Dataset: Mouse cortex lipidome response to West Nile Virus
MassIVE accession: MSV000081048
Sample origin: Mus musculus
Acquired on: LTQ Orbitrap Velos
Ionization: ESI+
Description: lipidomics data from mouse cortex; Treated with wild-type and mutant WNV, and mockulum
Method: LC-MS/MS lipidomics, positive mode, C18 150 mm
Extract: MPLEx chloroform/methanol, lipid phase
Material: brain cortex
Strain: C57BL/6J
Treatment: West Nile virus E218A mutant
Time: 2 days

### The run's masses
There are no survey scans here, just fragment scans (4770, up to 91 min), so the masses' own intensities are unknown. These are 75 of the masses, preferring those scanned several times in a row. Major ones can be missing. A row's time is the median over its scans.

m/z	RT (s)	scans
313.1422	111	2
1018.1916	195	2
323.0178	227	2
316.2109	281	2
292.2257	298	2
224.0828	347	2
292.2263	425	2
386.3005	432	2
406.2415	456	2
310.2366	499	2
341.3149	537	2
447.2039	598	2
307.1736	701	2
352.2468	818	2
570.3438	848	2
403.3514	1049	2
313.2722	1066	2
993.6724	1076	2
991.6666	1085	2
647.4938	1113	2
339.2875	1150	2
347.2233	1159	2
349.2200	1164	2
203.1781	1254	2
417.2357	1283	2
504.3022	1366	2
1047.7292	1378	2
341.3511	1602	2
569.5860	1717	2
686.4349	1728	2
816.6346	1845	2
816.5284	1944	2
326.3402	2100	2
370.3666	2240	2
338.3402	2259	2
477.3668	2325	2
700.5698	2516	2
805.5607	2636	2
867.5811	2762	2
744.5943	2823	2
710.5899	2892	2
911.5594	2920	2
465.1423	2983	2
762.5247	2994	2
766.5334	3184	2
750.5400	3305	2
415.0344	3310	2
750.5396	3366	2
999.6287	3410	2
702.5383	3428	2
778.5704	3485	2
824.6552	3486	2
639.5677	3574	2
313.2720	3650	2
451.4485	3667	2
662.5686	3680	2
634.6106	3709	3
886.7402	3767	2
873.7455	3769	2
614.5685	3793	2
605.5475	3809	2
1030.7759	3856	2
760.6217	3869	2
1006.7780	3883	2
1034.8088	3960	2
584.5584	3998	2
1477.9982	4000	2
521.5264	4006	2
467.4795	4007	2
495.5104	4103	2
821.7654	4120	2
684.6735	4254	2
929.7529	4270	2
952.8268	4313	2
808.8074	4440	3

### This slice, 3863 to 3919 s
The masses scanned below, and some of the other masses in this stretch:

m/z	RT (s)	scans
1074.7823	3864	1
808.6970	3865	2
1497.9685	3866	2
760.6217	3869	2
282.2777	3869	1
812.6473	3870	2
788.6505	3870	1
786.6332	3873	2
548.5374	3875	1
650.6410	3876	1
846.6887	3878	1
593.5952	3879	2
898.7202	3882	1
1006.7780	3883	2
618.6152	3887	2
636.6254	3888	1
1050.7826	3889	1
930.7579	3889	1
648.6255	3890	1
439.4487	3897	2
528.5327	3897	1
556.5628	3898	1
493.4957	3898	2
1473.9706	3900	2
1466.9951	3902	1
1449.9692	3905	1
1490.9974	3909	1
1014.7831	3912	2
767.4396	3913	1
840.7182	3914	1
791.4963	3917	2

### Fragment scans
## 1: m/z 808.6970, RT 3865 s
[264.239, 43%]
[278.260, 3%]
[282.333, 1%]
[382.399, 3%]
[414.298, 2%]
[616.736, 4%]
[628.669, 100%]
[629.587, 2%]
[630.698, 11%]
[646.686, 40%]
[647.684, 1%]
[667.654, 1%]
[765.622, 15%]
The ion is C49H94NO7+. This scan alone may not settle the call.

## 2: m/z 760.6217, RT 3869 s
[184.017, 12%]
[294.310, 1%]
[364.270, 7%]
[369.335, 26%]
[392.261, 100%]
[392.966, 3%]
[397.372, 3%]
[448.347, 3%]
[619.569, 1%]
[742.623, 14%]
The ion is C43H87NO7P+. Likely class: Glycerophospholipids. This scan alone may not settle the call.
Peak assignments: 369.335 C23H45O3+

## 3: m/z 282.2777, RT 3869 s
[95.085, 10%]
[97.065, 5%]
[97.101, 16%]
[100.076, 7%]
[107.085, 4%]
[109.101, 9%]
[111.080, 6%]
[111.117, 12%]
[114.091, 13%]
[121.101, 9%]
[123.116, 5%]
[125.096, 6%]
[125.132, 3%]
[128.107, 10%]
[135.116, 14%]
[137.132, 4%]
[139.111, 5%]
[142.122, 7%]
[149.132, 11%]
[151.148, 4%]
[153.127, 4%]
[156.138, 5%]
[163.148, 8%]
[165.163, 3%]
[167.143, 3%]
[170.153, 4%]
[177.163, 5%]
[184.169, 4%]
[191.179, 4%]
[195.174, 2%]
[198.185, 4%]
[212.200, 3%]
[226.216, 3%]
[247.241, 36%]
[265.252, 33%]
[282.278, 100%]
A weak lead: FA 18:1 amide, C18H35NO, [M+H]+.
Peak assignments: 95.085 C7H11+ | 97.065 C6H9O+ | 97.101 C7H13+ | 100.076 C5H10NO+ | 107.085 C8H11+ | 109.101 C8H13+ | 111.080 C7H11O+ | 111.117 C8H15+ | 114.091 C6H12NO+ | 121.101 C9H13+ | 123.116 C9H15+ | 125.096 C8H13O+ | 125.132 C9H17+ | 128.107 C7H14NO+ | 135.116 C10H15+ | 137.132 C10H17+ | 139.111 C9H15O+ | 142.122 C8H16NO+ | 149.132 C11H17+ | 151.148 C11H19+ | 153.127 C10H17O+ | 156.138 C9H18NO+ | 165.163 C12H21+ | 167.143 C11H19O+ | 170.153 C10H20NO+ | 184.169 C11H22NO+ | 195.174 C13H23O+ | 198.185 C12H24NO+ | 212.200 C13H26NO+ | 226.216 C14H28NO+ | 247.241 C18H31+ | 265.252 C18H33O+ | 282.278 C18H36NO+ (precursor)

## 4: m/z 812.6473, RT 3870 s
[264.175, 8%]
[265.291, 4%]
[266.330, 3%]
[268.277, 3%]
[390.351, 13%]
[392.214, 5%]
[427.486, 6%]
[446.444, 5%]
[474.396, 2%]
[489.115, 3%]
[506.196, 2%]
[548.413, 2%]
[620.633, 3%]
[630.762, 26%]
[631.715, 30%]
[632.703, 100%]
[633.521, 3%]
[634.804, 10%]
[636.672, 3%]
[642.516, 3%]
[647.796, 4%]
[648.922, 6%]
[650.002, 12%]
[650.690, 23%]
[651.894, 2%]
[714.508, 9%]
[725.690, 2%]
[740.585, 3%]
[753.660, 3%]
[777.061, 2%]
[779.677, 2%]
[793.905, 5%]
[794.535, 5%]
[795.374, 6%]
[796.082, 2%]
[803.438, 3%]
A weak lead: PE 42:1, C47H92NO8P, [M+H-H2O]+.
Peak assignments: 264.175 C19H22N+ | 632.703 C44H90N+

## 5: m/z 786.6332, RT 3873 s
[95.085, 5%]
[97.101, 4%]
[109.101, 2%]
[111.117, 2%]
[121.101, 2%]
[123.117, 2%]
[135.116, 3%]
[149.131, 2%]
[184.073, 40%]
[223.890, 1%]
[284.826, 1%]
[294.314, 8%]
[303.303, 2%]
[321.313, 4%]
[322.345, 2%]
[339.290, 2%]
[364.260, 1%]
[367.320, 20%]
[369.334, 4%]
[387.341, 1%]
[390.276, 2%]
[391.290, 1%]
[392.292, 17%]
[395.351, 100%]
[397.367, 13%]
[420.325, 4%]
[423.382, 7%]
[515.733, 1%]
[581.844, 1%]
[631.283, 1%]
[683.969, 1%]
A weak lead: PE O-40:2, C45H88NO7P, [M+H]+.
Peak assignments: 95.085 C7H11+ | 97.101 C7H13+ | 184.073 C5H15NO4P+ | 294.314 C20H40N+ | 321.313 C22H41O+ | 367.320 C23H43O3+ | 369.334 C23H45O3+ | 392.292 C20H43NO4P+ | 395.351 C25H47O3+ | 397.367 C25H49O3+ | 423.382 C27H51O3+

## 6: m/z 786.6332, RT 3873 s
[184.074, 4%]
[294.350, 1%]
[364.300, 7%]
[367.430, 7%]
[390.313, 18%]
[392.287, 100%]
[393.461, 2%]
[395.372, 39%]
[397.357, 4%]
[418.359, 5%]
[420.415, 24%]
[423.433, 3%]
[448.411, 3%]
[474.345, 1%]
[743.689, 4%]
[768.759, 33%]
Tentative composition C45H89NO7P+.

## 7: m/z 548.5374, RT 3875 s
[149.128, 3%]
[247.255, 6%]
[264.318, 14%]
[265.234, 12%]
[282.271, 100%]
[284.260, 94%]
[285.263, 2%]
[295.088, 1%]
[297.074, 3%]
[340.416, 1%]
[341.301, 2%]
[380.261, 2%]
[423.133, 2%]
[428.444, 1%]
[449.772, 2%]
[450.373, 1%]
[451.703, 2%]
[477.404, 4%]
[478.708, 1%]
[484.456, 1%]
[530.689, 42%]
The ion is C36H70NO2+. This scan alone may not settle the call.

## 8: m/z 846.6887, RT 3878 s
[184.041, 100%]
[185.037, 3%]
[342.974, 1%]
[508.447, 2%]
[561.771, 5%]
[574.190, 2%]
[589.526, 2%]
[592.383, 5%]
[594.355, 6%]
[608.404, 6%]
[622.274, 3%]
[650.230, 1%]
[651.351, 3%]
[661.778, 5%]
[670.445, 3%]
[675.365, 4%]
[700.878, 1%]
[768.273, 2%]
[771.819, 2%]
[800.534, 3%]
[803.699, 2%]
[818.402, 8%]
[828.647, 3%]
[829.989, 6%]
Tentative composition C48H97NO8P+. This scan alone may not settle the call.

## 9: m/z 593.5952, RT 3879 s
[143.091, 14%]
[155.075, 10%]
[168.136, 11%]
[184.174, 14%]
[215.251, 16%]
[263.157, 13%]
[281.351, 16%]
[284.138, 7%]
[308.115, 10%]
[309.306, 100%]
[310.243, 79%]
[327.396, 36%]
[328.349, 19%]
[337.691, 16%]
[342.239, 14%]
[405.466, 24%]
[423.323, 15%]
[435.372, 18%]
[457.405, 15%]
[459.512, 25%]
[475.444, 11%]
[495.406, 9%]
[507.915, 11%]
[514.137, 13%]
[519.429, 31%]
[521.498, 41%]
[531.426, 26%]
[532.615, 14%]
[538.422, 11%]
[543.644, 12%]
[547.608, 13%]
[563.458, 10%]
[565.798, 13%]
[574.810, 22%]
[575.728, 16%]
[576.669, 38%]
The ion is C38H77N2O2+. This scan alone may not settle the call.

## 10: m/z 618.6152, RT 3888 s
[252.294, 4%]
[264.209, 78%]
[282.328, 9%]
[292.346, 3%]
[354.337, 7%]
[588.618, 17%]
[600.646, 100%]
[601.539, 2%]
Tentative composition C41H80NO2+. Some main peaks are unassigned, so the spectrum may be mixed.

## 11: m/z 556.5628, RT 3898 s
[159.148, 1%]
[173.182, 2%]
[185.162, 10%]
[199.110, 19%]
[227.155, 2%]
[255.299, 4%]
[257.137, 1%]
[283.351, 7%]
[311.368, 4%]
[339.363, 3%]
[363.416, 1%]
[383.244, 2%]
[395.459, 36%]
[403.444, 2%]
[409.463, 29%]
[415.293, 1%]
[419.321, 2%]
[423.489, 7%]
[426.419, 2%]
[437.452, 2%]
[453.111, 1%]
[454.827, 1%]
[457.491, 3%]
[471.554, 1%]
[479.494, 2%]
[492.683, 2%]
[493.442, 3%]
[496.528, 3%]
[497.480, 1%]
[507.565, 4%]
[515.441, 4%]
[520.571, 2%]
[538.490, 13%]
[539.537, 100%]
The ion is C35H74NO3+.
Peak assignments: 395.459 C28H59+ | 539.537 C35H71O3+

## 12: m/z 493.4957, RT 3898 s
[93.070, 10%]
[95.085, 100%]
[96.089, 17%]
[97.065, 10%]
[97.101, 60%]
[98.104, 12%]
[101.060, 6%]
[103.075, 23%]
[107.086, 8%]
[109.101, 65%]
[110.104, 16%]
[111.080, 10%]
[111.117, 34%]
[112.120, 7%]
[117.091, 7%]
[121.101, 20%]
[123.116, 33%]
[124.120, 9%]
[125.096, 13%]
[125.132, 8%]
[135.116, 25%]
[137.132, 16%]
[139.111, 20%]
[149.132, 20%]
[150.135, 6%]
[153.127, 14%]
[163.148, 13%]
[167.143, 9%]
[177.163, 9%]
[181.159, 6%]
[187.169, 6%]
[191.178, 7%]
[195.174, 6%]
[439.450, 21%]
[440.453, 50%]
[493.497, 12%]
Candidate ion formulas, none certain: C33H65O2+, score 0.60. Assuming C33H65O2+: assigned ions: 439.450 C29H59O2+, 195.174 C13H23O+, 191.178 C14H23+, 187.169 C11H23O2+, 181.159 C12H21O+, 177.163 C13H21+, 167.143 C11H19O+, 163.148 C12H19+, 153.127 C10H17O+, 149.132 C11H17+, 139.111 C9H15O+, 137.132 C10H17+, 135.116 C10H15+, 125.132 C9H17+, 125.096 C8H13O+, 123.116 C9H15+, 121.101 C9H13+, 117.091 C6H13O2+, 111.117 C8H15+, 111.080 C7H11O+, 109.101 C8H13+, 107.086 C8H11+, 103.075 C5H11O2+, 101.060 C5H9O2+, 97.101 C7H13+, 97.065 C6H9O+, 95.085 C7H11+, 93.070 C7H9+.

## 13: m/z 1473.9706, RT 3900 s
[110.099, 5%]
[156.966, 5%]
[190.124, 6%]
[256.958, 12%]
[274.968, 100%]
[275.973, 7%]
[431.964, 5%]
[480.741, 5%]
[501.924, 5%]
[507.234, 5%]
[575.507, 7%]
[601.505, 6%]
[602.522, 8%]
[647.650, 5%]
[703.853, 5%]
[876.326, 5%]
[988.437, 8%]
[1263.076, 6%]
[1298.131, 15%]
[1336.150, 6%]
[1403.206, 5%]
A weak lead: CL 72:7, C81H144O17P2, [M+Na]+. This scan alone may not settle the call.
Peak assignments: 156.966 C3H3NaO4P+ | 256.958 C3H8NaO8P2+ | 274.968 C3H10NaO9P2+

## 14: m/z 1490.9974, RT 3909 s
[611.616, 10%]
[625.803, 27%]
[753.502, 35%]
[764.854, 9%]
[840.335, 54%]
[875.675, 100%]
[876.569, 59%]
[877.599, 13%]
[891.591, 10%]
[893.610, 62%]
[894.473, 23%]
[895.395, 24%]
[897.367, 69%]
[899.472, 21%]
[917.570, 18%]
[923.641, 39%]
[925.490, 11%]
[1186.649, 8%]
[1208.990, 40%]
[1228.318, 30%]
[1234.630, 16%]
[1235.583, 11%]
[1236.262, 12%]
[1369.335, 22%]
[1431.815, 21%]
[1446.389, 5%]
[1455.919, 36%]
Tentative composition C83H146NO17P2+. Some main peaks are unassigned, so the spectrum may be mixed.

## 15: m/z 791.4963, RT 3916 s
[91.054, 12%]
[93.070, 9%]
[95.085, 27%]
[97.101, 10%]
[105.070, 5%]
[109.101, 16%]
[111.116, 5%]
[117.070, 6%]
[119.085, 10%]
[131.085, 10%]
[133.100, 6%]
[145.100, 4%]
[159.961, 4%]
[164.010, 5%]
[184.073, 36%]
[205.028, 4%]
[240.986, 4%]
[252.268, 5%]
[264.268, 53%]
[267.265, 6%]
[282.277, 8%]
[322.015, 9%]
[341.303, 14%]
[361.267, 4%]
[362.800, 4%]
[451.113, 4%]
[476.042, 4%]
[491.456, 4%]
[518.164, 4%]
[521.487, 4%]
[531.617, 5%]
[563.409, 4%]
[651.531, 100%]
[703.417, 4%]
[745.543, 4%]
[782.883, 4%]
By mass alone: 133.100 C10H13+, 131.085 C10H11+, 119.085 C9H11+, 117.070 C9H9+, 111.116 C8H15+, 109.101 C8H13+, 97.101 C7H13+, 95.085 C7H11+, 93.070 C7H9+, 91.054 C7H7+.

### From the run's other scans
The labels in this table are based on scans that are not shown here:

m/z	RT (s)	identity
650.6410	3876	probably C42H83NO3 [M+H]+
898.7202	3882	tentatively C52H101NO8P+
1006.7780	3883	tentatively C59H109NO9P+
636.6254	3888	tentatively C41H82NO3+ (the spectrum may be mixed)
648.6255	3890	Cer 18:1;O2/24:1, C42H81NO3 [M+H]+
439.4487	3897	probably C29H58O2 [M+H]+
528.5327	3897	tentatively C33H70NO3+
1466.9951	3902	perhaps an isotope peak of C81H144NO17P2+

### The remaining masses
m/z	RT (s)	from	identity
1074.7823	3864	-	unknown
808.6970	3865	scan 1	probably C49H94NO7+
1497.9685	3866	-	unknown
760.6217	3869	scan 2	probably C43H87NO7P+
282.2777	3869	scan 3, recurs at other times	tentatively FA 18:1 amide, C18H35NO [M+H]+, usually a lab contaminant (perhaps background, or a peak's tail)
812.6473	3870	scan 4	tentatively PE 42:1, C47H92NO8P [M+H-H2O]+
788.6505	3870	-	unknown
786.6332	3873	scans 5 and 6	tentatively PE O-40:2, C45H88NO7P [M+H]+
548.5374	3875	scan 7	probably C36H70NO2+
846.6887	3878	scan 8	tentatively C48H97NO8P+
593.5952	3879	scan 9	probably C38H77N2O2+
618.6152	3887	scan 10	tentatively C41H80NO2+ (the spectrum may be mixed)
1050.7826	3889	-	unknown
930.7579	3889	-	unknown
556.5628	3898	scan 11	C35H74NO3+
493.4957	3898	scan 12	unknown
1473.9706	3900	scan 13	tentatively CL 72:7, C81H144O17P2 [M+Na]+
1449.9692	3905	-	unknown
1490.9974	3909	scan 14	tentatively C83H146NO17P2+ (the spectrum may be mixed)
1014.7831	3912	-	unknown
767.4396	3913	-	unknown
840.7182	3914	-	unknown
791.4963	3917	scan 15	unknown